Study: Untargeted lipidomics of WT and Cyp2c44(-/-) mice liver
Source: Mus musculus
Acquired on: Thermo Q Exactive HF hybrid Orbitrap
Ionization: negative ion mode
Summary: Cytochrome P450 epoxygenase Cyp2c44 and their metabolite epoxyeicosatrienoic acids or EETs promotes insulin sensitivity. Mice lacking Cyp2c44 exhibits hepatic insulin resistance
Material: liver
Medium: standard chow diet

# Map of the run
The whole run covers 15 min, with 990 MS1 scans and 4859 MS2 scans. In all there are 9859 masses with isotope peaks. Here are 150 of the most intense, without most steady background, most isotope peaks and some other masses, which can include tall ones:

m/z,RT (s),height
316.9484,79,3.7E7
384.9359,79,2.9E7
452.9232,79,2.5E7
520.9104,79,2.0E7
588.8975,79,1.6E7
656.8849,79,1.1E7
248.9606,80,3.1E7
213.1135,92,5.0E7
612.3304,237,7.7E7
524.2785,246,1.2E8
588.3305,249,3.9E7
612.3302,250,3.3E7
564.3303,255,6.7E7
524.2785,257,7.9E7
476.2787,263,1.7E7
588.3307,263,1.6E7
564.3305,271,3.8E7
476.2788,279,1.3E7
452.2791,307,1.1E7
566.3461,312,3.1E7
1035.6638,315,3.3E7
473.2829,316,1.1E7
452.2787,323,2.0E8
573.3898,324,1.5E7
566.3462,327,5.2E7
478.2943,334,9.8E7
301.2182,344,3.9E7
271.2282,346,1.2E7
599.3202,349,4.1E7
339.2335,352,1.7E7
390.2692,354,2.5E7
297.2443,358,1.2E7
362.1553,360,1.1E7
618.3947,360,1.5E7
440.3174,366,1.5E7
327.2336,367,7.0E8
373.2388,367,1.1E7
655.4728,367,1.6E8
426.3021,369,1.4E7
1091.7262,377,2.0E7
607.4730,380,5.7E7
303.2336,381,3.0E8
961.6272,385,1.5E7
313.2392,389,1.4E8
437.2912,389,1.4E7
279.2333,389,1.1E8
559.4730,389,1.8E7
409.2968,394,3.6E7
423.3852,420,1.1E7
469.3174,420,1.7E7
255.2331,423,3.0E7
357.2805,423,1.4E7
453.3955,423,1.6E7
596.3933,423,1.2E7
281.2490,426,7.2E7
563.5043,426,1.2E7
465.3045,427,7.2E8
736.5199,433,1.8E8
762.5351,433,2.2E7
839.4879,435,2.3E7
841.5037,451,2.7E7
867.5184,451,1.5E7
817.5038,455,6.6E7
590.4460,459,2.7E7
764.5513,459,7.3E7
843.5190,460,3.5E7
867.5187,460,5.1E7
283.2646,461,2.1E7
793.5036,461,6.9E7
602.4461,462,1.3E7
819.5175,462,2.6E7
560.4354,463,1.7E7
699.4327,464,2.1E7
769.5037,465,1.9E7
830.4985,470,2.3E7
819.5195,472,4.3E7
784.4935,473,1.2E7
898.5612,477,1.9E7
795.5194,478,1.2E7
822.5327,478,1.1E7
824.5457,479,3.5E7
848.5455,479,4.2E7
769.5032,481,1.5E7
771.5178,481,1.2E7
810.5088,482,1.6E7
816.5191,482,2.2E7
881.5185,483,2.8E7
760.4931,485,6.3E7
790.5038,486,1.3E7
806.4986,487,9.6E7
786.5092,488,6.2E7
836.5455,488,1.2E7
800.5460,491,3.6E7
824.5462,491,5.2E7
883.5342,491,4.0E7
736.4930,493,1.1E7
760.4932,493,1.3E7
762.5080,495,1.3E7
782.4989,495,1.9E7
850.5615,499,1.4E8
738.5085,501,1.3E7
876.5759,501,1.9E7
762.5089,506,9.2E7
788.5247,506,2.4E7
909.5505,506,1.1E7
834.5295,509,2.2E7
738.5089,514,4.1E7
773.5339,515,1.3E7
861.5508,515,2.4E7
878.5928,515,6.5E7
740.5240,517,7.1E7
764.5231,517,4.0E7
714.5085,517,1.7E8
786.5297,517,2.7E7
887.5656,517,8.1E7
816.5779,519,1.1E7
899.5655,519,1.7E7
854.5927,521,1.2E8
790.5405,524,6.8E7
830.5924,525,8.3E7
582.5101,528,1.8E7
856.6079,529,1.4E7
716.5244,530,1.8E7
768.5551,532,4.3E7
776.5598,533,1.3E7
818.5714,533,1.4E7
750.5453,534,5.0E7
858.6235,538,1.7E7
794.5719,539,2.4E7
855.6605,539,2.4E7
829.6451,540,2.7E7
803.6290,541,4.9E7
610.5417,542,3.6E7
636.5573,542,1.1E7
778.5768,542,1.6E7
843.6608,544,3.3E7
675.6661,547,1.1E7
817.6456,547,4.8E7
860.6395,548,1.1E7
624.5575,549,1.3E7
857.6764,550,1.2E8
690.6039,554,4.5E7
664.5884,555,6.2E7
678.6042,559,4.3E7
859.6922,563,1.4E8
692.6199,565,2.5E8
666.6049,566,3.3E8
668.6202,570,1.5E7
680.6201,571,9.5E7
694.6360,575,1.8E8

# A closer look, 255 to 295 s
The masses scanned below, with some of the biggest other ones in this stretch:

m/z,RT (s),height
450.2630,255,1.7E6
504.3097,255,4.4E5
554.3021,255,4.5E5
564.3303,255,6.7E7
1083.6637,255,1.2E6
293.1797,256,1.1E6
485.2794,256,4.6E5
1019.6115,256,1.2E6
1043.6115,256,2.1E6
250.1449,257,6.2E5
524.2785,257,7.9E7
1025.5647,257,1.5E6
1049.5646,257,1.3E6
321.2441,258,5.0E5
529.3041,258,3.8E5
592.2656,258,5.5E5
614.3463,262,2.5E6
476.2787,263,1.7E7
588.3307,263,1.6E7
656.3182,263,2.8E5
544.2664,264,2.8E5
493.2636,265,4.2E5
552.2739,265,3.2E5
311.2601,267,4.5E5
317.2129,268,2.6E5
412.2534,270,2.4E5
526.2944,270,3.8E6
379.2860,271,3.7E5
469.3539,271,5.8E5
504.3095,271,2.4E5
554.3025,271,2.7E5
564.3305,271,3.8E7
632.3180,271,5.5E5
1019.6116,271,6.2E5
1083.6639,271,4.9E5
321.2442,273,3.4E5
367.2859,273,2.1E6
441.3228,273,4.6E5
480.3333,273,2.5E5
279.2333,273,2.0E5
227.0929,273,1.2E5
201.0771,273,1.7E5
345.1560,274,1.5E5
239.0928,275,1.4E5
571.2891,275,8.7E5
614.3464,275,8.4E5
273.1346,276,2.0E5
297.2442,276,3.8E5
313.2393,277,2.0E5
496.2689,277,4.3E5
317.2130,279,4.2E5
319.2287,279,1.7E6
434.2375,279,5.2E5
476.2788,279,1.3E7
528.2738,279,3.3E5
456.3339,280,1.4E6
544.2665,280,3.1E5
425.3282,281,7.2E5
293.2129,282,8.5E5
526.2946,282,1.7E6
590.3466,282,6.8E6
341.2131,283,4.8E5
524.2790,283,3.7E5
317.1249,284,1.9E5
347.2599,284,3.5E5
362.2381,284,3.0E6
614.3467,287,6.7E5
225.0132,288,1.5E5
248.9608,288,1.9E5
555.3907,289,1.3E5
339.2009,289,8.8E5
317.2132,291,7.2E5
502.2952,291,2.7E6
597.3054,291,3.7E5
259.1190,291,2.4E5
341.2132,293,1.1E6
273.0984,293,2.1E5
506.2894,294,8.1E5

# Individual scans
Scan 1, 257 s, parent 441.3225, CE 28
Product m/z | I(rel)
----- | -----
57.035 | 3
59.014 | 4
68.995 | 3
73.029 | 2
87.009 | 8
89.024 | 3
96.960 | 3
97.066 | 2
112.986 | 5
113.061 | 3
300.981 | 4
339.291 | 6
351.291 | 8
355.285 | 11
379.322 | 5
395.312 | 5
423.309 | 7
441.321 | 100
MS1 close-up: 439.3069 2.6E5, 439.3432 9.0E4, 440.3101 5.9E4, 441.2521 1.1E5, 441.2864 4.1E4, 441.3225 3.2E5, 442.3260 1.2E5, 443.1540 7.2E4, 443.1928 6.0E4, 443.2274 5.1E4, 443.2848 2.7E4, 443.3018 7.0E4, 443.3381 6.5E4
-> Ion formula C25H45O6-; adduct and structure open. Estimated probability 0.98.
Assigned peaks:
441.321 precursor
379.322 C24H43O3- (loss of CH2O3)
355.285 C21H39O4- (loss of C4H6O2)
351.291 C22H39O3- (loss of C3H6O3)
339.291 C21H39O3-
113.061 C6H9O2-
97.066 C6H9O-
89.024 C3H5O3-
87.009 C3H3O3-
73.029 C3H5O2-
59.014 C2H3O2-
57.035 C3H5O-

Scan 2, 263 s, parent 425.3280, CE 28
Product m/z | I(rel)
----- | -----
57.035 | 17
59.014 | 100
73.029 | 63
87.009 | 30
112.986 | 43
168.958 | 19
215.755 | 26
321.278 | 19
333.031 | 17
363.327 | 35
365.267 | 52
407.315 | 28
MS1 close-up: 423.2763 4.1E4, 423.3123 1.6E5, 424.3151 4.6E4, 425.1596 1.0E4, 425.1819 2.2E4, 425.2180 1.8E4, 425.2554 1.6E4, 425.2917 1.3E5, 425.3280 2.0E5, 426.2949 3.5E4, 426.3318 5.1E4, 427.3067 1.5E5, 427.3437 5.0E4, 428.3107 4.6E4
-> By mass alone: 87.009 C3H3O3-, 59.014 C2H3O2-, 57.035 C3H5O-.

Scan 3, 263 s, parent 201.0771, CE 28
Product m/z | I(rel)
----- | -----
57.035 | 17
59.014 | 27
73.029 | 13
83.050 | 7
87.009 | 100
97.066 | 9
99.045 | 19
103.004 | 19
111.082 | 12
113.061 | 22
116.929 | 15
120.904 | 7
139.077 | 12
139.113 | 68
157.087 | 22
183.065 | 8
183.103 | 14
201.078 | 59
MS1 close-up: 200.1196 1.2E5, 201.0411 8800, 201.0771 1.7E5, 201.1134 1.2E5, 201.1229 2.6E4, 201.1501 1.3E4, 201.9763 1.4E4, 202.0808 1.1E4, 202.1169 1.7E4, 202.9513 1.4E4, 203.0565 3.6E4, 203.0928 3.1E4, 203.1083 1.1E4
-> Tentative composition C9H13O5-. Estimated probability 0.85.
Assigned peaks:
201.078 precursor
157.087 C8H13O3- (loss of CO2)
139.077 C8H11O2- (loss of CH2O3)
113.061 C6H9O2- (loss of C3H4O3)
111.082 C7H11O- (loss of C2H2O4)
103.004 C3H3O4- (loss of C6H10O)
99.045 C5H7O2-
97.066 C6H9O-
87.009 C3H3O3-
83.050 C5H7O-
73.029 C3H5O2-
59.014 C2H3O2-
57.035 C3H5O-

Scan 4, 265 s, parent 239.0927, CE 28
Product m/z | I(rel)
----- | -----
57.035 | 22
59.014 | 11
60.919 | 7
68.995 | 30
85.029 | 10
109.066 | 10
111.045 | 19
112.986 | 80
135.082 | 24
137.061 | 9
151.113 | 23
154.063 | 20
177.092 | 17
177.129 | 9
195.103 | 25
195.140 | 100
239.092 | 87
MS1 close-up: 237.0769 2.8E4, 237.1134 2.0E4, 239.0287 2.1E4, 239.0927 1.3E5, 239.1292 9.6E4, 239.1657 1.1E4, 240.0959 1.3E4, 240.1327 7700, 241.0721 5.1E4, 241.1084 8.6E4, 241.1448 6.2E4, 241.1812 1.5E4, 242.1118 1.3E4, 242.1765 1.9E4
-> Ion formula C12H15O5-; adduct and structure open. The spectrum may be mixed.

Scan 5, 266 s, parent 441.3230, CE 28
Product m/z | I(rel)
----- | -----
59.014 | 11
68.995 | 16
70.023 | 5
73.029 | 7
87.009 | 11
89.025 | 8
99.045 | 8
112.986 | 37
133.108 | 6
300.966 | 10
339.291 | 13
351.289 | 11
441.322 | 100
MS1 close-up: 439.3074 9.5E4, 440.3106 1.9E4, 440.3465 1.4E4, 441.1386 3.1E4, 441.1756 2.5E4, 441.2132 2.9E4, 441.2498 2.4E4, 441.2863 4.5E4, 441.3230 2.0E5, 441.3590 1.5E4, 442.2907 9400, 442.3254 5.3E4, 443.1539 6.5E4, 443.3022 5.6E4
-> Ion formula C25H45O6-; adduct and structure open. This scan alone may not settle the call.

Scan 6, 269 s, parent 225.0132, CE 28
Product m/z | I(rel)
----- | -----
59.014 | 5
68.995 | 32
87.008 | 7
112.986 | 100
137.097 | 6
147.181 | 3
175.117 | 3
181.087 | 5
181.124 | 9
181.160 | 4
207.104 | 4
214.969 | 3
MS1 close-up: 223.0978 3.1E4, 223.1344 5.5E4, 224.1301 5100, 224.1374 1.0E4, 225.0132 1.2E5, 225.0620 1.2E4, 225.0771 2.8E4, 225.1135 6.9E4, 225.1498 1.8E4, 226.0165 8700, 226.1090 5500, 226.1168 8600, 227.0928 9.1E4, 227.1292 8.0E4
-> By mass alone: 87.008 C3H3O3-. The spectrum may be mixed.

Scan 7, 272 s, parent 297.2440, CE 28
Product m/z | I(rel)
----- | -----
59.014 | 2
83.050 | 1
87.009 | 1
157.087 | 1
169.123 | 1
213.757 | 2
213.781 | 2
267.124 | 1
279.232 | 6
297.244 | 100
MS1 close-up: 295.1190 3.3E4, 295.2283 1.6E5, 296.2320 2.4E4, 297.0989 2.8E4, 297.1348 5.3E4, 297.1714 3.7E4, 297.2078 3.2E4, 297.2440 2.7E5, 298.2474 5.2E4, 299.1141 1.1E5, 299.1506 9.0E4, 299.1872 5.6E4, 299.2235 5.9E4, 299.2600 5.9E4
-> Ion formula C18H33O3-; adduct and structure open.

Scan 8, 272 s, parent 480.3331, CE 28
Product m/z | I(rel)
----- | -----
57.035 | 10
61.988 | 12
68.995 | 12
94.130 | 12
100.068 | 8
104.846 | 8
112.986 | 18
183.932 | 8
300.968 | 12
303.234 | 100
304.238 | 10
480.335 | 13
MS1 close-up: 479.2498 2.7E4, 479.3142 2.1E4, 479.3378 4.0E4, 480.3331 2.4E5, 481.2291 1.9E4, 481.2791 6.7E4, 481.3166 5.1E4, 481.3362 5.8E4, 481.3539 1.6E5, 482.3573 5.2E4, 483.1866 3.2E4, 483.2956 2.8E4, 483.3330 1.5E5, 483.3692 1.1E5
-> By mass alone: 57.035 C3H5O-. Ranked ion formulas (unconfirmed): C27H46NO6- 0.47.

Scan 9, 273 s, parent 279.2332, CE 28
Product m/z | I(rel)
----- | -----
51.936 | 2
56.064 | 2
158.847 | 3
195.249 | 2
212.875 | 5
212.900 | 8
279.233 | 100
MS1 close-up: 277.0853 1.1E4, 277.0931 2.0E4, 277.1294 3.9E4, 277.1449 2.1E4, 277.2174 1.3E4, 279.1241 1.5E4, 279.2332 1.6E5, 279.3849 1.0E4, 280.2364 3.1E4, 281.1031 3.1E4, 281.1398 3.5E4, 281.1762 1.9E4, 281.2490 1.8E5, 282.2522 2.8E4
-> Tentative composition C18H31O2-. May be an in-source fragment.

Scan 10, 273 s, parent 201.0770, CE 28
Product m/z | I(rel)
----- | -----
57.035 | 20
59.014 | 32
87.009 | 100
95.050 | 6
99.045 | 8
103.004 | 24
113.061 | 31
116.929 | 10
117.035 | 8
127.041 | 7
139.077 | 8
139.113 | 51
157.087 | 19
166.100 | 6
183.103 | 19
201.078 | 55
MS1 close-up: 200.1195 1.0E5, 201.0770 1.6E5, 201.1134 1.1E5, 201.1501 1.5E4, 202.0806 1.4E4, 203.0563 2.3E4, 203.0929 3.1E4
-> Tentative composition C9H13O5-. Estimated probability 0.85.
Assigned peaks:
201.078 precursor
157.087 C8H13O3- (loss of CO2)
139.077 C8H11O2- (loss of CH2O3)
127.041 C6H7O3- (loss of C3H6O2)
117.035 C8H5O-
113.061 C6H9O2- (loss of C3H4O3)
103.004 C3H3O4- (loss of C6H10O)
99.045 C5H7O2-
95.050 C6H7O-
87.009 C3H3O3-
59.014 C2H3O2-
57.035 C3H5O-

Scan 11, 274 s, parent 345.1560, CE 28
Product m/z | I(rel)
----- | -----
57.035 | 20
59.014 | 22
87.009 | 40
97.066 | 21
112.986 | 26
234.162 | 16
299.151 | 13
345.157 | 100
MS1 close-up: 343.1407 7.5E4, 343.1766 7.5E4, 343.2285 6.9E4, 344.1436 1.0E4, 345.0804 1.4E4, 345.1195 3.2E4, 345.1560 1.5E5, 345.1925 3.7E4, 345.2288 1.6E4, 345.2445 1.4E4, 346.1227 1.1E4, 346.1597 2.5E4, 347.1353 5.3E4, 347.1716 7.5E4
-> Tentative composition C16H25O8-. This scan alone may not settle the call. Estimated probability 0.75.
Assigned peaks:
345.157 precursor
299.151 C15H23O6- (loss of CH2O2)
97.066 C6H9O-
87.009 C3H3O3-
59.014 C2H3O2-
57.035 C3H5O-

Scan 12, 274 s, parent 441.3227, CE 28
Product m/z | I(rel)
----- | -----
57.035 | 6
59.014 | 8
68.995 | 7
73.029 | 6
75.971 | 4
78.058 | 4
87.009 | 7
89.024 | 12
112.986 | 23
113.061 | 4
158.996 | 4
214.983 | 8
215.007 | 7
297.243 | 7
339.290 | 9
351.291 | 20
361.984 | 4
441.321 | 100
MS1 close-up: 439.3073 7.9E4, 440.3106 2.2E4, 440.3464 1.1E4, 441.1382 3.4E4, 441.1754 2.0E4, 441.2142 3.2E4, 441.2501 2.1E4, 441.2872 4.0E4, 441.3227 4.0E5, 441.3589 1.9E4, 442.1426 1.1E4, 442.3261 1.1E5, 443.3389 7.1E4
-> Tentative composition C25H45O6-. Estimated probability 0.50.
Assigned peaks:
441.321 precursor
351.291 C22H39O3- (loss of C3H6O3)
339.290 C21H39O3-
297.243 C18H33O3-
113.061 C6H9O2-
89.024 C3H5O3-
87.009 C3H3O3-
73.029 C3H5O2-
59.014 C2H3O2-
57.035 C3H5O-

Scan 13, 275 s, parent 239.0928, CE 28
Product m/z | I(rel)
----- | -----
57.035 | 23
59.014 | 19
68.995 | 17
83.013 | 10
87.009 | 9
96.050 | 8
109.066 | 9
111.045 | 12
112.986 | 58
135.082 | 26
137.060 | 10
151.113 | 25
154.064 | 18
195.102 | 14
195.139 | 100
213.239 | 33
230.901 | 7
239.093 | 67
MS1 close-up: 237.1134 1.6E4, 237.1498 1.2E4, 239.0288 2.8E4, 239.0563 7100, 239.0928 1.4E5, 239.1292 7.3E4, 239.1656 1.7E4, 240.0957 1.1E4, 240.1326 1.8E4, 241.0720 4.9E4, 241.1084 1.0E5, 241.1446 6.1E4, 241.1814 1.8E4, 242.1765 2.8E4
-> Ion C12H15O5-, likely [M-H]- of C12H16O5; structure open.

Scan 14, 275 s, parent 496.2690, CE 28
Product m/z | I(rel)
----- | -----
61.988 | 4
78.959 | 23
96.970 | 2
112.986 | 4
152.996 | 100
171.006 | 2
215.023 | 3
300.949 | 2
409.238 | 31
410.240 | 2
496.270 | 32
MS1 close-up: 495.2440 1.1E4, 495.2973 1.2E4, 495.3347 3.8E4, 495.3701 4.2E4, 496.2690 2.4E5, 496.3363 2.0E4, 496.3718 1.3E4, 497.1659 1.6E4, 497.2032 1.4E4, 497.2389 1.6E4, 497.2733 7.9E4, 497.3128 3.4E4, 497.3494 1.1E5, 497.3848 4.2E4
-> LPS 16:0, C22H44NO9P, [M-H]- (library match). Compound class: lysophosphatidylserine.
Assigned peaks:
496.270 precursor
409.238 C19H38O7P- (loss of C3H5NO2)
152.996 C3H6O5P-
96.970 H2O4P-
78.959 O3P-

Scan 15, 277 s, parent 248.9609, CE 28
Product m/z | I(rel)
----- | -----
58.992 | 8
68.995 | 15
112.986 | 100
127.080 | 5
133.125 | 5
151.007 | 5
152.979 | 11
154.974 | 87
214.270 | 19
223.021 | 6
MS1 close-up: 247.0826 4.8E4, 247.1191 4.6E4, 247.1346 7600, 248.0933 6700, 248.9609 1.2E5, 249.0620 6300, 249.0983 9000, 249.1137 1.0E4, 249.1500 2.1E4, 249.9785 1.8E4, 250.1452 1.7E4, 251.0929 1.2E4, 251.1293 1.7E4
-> Likely inorganic or metal-containing ion. Estimated probability 0.80.

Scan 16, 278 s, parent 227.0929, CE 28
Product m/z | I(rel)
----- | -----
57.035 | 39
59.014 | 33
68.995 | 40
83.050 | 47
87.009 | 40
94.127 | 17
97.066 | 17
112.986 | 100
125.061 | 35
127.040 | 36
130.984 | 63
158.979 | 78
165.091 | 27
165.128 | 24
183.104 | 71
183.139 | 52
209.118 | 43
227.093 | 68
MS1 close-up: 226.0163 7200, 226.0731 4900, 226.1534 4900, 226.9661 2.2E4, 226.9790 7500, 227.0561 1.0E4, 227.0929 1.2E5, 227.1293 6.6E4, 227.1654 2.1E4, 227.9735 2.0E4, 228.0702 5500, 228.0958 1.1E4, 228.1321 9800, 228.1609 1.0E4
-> Tentative composition C11H15O5-. The spectrum may be mixed.

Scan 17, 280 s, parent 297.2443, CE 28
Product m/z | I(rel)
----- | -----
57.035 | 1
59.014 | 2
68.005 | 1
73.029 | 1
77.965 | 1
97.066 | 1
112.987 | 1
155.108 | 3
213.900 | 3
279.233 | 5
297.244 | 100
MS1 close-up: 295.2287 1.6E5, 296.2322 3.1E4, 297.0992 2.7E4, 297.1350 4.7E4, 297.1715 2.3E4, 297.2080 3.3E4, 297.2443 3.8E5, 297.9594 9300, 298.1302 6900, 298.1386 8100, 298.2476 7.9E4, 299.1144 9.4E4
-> Ion formula C18H33O3-; adduct and structure open. Estimated probability 1.00. Class: Fatty Acyls.
Assigned peaks:
297.244 precursor
279.233 C18H31O2- (loss of H2O)
155.108 C9H15O2-
97.066 C6H9O-
73.029 C3H5O2-
59.014 C2H3O2-
57.035 C3H5O-

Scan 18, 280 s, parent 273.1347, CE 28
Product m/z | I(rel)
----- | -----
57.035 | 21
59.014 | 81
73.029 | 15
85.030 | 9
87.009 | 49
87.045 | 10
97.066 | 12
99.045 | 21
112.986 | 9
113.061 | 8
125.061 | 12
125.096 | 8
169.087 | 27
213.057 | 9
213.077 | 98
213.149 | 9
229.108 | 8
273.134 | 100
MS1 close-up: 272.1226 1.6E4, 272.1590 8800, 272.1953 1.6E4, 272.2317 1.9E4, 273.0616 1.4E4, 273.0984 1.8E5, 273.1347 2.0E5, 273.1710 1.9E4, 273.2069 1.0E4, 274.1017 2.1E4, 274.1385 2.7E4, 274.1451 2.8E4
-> Ion formula C13H21O6-; adduct and structure open. Estimated probability 1.00.
Assigned peaks:
273.134 precursor
229.108 C11H17O5- (loss of C2H4O)
213.077 C10H13O5- (loss of C3H8O)
169.087 C9H13O3-
125.096 C8H13O-
125.061 C7H9O2-
113.061 C6H9O2-
99.045 C5H7O2-
97.066 C6H9O-
87.045 C4H7O2-
87.009 C3H3O3-
85.030 C4H5O2-
73.029 C3H5O2-
59.014 C2H3O2-
57.035 C3H5O-

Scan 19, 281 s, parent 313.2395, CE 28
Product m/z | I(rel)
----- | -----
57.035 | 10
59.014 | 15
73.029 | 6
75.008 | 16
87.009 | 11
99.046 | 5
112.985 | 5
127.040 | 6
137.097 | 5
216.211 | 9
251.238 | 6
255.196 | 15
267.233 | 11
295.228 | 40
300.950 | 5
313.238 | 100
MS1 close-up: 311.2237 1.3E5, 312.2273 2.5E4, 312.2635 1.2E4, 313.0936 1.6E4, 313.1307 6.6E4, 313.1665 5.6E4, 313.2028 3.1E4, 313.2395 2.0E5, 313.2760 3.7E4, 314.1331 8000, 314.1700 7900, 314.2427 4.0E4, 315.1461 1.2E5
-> Tentative composition C18H33O4-. Estimated probability 0.83. The spectrum may be mixed.
Assigned peaks:
313.238 precursor
295.228 C18H31O3- (loss of H2O)
267.233 C17H31O2- (loss of CH2O2)
255.196 C15H27O3- (loss of C3H6O)
251.238 C17H31O- (loss of CH2O3)
137.097 C9H13O-
127.040 C6H7O3-
99.046 C5H7O2-
87.009 C3H3O3-
75.008 C2H3O3-
73.029 C3H5O2-
59.014 C2H3O2-
57.035 C3H5O-

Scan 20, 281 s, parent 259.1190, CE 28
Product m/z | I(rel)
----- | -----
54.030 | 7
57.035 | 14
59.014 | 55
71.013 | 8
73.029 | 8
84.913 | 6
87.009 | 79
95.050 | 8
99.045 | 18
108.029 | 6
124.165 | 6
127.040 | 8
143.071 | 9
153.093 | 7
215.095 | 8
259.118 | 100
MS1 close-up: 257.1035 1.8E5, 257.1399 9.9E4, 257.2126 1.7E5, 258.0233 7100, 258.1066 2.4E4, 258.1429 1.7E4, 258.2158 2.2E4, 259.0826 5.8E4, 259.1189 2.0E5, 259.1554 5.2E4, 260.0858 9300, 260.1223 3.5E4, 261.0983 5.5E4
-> Ion formula C12H19O6-; adduct and structure open. Estimated probability 1.00.
Assigned peaks:
259.118 precursor
153.093 C9H13O2-
143.071 C7H11O3-
127.040 C6H7O3-
99.045 C5H7O2-
95.050 C6H7O-
87.009 C3H3O3-
73.029 C3H5O2-
71.013 C3H3O2-
59.014 C2H3O2-
57.035 C3H5O-

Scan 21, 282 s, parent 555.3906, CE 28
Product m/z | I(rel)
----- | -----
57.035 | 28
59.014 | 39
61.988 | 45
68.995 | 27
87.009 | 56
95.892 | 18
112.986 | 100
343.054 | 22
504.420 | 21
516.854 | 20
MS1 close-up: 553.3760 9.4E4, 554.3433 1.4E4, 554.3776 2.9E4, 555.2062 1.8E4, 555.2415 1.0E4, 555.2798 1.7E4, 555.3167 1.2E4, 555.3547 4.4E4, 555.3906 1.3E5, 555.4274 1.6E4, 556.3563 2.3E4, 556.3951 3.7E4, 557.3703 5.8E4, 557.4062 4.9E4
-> By mass alone: 87.009 C3H3O3-, 59.014 C2H3O2-, 57.035 C3H5O-.

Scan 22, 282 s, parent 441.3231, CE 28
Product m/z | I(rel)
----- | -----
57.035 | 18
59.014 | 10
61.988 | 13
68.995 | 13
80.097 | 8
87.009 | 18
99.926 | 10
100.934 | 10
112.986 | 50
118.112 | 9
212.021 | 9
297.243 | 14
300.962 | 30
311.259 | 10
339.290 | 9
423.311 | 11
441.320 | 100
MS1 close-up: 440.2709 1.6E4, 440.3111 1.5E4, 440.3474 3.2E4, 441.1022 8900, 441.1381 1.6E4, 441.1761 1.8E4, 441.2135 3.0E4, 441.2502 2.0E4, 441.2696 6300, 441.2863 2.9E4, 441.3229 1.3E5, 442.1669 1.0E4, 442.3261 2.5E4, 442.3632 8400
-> By mass alone: 87.009 C3H3O3-, 59.014 C2H3O2-, 57.035 C3H5O-.

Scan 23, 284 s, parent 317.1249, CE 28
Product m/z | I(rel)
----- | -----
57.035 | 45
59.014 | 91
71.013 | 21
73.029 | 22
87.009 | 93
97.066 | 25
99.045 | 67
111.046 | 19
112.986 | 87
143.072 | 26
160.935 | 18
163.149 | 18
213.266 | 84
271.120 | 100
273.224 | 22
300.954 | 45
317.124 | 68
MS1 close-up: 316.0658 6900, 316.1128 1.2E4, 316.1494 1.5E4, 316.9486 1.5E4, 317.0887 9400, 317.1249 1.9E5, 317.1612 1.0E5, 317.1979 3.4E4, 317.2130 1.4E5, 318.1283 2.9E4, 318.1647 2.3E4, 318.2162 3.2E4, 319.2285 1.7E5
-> Ion formula C14H21O8-; adduct and structure open. Estimated probability 0.94. The spectrum may be mixed.
Assigned peaks:
317.124 precursor
143.072 C7H11O3-
111.046 C6H7O2-
99.045 C5H7O2-
97.066 C6H9O-
87.009 C3H3O3-
73.029 C3H5O2-
71.013 C3H3O2-
59.014 C2H3O2-
57.035 C3H5O-

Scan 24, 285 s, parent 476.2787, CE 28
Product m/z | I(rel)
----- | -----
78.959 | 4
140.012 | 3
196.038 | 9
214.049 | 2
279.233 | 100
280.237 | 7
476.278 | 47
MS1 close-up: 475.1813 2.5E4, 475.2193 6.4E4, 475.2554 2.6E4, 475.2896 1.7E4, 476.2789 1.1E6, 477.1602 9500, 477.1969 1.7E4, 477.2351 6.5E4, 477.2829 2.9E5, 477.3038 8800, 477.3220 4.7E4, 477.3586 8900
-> Fragments are those of a lysophosphatidylethanolamine. Mass fits LPE 18:2, C23H44NO7P, as [M-H]-.
Assigned peaks:
476.278 precursor
279.233 C18H31O2-
196.038 C5H11NO5P-
78.959 O3P-

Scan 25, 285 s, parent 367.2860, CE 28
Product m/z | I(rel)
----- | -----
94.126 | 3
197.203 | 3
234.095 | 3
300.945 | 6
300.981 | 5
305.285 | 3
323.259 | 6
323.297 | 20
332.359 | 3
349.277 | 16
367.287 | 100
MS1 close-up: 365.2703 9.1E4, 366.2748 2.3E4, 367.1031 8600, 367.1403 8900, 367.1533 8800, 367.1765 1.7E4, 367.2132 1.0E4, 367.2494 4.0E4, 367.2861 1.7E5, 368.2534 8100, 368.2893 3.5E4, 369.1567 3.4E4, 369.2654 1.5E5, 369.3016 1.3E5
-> Ion C22H39O4-, likely [M-H]- of C22H40O4; structure open. Estimated probability 0.94. Class: Fatty Acyls.
Assigned peaks:
367.287 precursor
349.277 C22H37O3- (loss of H2O)
323.297 C21H39O2- (loss of CO2)
323.259 C20H35O3- (loss of C2H4O)
305.285 C21H37O- (loss of CH2O3)

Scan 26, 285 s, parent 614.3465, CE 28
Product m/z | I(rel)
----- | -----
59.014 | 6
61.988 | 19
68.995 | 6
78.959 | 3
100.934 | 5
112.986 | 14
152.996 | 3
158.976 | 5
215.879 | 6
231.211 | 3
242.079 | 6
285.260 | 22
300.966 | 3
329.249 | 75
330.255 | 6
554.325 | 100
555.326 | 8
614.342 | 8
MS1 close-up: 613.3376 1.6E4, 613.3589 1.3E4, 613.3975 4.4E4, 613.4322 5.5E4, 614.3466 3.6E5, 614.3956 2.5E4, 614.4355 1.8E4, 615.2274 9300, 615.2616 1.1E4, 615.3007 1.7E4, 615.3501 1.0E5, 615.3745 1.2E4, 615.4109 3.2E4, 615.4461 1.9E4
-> Lipid: LPC 22:5 (C30H52NO7P, [M+HCOO]-). The chain is known only by its carbons and double bonds.
Assigned peaks:
614.342 precursor
554.325 C29H49NO7P- (loss of C2H4O2)
329.249 C22H33O2-
285.260 C21H33-
59.014 C2H3O2-

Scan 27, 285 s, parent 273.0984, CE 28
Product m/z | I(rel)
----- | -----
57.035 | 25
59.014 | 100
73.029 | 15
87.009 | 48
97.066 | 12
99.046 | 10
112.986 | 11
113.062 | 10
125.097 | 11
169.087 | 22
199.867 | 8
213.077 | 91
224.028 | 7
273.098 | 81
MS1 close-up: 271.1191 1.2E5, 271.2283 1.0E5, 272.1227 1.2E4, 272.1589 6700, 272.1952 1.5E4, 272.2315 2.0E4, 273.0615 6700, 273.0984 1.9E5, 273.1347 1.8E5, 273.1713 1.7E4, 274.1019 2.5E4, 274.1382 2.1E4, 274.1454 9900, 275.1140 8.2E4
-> Ion formula C12H17O7-; adduct and structure open. Estimated probability 0.99.
Assigned peaks:
273.098 precursor
213.077 C10H13O5- (loss of C2H4O2)
169.087 C9H13O3-
125.097 C8H13O-
113.062 C6H9O2-
99.046 C5H7O2-
97.066 C6H9O-
87.009 C3H3O3-
73.029 C3H5O2-
59.014 C2H3O2-
57.035 C3H5O-

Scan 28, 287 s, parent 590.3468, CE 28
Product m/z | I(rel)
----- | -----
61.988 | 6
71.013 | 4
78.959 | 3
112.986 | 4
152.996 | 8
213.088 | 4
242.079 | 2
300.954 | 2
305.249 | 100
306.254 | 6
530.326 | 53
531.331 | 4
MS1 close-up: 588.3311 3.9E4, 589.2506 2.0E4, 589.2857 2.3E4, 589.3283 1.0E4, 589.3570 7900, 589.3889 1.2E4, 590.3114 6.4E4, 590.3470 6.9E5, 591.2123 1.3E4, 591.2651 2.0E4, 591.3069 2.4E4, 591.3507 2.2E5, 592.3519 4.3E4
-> [M+HCOO]- of LPC 20:3, C28H52NO7P (rule-based lipid annotation). Double-bond position and branching are not determined.
Assigned peaks:
530.326 C27H49NO7P- (loss of C2H4O2)
305.249 C20H33O2-
152.996 C3H6O5P-
71.013 C3H3O2-

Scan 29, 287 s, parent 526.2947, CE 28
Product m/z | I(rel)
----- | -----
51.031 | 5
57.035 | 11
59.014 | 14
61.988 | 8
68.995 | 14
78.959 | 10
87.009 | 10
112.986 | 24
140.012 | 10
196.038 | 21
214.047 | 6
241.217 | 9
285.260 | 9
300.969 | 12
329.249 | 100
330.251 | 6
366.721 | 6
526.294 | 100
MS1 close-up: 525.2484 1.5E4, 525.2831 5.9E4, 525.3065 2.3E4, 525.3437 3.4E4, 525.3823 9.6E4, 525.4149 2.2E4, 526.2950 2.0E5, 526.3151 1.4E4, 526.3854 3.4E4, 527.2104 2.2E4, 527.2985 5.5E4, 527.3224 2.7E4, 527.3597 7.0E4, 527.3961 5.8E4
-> lysophosphatidylethanolamine; LPE 22:5; C27H46NO7P; [M-H]-. Double-bond position and branching are not determined.
Assigned peaks:
526.294 precursor
329.249 C22H33O2-
285.260 C21H33-
241.217 C15H29O2-
196.038 C5H11NO5P-
140.012 C2H7NO4P-
87.009 C3H3O3-
78.959 O3P-
59.014 C2H3O2-
57.035 C3H5O-

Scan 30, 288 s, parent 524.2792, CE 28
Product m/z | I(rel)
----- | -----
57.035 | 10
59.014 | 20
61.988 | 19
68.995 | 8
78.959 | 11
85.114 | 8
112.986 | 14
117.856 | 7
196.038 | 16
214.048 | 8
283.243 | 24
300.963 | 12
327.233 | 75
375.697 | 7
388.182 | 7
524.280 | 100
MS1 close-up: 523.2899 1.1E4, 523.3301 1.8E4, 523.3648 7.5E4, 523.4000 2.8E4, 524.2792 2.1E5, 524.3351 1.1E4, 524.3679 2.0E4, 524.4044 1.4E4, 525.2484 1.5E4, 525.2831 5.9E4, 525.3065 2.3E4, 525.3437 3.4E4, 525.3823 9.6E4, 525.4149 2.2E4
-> LPE 22:6, C27H44NO7P, [M-H]-; lysophosphatidylethanolamine by its class-specific fragments.
Assigned peaks:
524.280 precursor
327.233 C22H31O2-
283.243 C21H31-
214.048 C5H13NO6P-
196.038 C5H11NO5P-
78.959 O3P-
59.014 C2H3O2-
57.035 C3H5O-

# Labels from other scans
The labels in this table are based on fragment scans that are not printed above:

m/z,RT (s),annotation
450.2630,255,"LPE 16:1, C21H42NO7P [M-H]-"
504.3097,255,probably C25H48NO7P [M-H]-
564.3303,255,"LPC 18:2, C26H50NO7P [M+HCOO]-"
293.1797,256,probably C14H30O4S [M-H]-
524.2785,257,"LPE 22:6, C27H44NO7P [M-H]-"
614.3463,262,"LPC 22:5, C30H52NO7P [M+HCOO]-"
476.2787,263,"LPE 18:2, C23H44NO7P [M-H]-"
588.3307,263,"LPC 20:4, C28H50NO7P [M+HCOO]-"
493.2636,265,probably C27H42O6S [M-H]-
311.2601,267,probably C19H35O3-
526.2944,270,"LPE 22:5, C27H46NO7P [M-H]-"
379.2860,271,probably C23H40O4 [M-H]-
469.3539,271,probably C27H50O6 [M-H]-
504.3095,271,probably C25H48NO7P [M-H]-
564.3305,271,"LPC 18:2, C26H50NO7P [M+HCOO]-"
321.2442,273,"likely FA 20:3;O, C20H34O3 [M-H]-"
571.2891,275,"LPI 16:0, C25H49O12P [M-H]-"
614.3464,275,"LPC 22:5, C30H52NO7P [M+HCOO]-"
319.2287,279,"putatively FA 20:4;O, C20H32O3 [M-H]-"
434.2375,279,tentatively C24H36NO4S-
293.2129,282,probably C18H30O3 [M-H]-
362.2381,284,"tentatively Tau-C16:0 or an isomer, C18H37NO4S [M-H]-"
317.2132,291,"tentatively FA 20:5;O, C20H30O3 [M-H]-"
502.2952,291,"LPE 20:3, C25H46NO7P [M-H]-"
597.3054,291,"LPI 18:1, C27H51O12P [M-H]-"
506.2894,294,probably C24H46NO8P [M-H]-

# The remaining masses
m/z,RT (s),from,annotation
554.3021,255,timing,probably [M+Cl]- of the molecule that gives 564.3303 (LPC 18:2)
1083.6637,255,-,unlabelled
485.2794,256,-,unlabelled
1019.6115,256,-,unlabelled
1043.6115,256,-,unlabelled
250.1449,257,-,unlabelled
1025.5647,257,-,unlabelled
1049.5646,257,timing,probably [2M-H]- of the molecule that gives 524.2785 (LPE 22:6)
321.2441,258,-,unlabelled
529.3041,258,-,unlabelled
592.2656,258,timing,probably [M-H+HCOONa]- of the molecule that gives 524.2785 (LPE 22:6)
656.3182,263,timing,probably [M+HCOO+HCOONa]- of the molecule that gives 588.3307 (LPC 20:4)
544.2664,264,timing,probably [M-H+HCOONa]- of the molecule that gives 476.2787 (LPE 18:2)
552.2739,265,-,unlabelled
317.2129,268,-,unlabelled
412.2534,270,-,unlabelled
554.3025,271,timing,probably [M+Cl]- of the molecule that gives 564.3305 (LPC 18:2)
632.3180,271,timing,probably [M+HCOO+HCOONa]- of the molecule that gives 564.3305 (LPC 18:2)
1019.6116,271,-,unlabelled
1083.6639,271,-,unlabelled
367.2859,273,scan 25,probably C22H40O4 [M-H]-
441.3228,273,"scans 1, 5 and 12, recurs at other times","C25H45O6- (perhaps background, or a peak's tail)"
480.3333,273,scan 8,unlabelled
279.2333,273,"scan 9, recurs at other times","tentatively C18H31O2- (perhaps background, or a peak's tail)"
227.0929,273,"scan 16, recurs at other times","tentatively C11H15O5- (the spectrum may be mixed) (perhaps background, or a peak's tail)"
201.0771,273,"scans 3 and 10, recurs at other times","tentatively C9H13O5- (perhaps background, or a peak's tail)"
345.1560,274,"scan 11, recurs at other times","tentatively C16H25O8- (perhaps background, or a peak's tail)"
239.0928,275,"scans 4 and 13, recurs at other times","probably C12H16O5 [M-H]- (perhaps background, or a peak's tail)"
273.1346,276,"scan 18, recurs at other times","C13H21O6- (perhaps background, or a peak's tail)"
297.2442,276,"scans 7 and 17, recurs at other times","probably C18H33O3- (perhaps background, or a peak's tail)"
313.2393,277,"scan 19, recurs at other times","tentatively C18H33O4- (the spectrum may be mixed) (perhaps background, or a peak's tail)"
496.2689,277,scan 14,"putatively LPS 16:0, C22H44NO9P [M-H]-"
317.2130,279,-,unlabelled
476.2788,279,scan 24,"LPE 18:2, C23H44NO7P [M-H]-"
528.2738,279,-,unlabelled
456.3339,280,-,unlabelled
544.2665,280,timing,probably [M-H+HCOONa]- of the molecule that gives 476.2788 (LPE 18:2)
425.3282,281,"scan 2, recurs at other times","unlabelled (perhaps background, or a peak's tail)"
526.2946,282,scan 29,"LPE 22:5, C27H46NO7P [M-H]-"
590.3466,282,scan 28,"LPC 20:3, C28H52NO7P [M+HCOO]-"
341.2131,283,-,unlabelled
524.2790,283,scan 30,"LPE 22:6, C27H44NO7P [M-H]-"
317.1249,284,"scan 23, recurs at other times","C14H21O8- (the spectrum may be mixed) (perhaps background, or a peak's tail)"
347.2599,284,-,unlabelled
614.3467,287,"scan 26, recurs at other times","LPC 22:5, C30H52NO7P [M+HCOO]- (perhaps background, or a peak's tail)"
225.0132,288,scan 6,unlabelled
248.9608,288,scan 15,probably an inorganic or metal-containing ion
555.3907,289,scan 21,unlabelled
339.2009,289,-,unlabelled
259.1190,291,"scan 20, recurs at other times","C12H19O6- (perhaps background, or a peak's tail)"
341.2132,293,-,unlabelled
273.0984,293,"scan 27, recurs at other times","C12H17O7- (perhaps background, or a peak's tail)"

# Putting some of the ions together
- At 255 s, 2 masses probably come from one molecule, LPC 18:2 (C26H50NO7P): 564.3303 [M+HCOO]- and 554.3021 [M+Cl]-.
- At 257 s, 3 masses probably come from one molecule, LPE 22:6 (C27H44NO7P): 524.2785 [M-H]-, 592.2656 [M-H+HCOONa]- and 1049.5646 [2M-H]-.
- At 263 s, 2 masses probably come from one molecule, LPE 18:2 (C23H44NO7P): 476.2787 [M-H]- and 544.2664 [M-H+HCOONa]-.
- At 263 s, 2 masses probably come from one molecule, LPC 20:4 (C28H50NO7P): 588.3307 [M+HCOO]- and 656.3182 [M+HCOO+HCOONa]-.
- At 271 s, 3 masses probably come from one molecule, LPC 18:2 (C26H50NO7P): 564.3305 [M+HCOO]-, 554.3025 [M+Cl]- and 632.3180 [M+HCOO+HCOONa]-.
- At 279 s, 2 masses probably come from one molecule, LPE 18:2 (C23H44NO7P): 476.2788 [M-H]- and 544.2665 [M-H+HCOONa]-.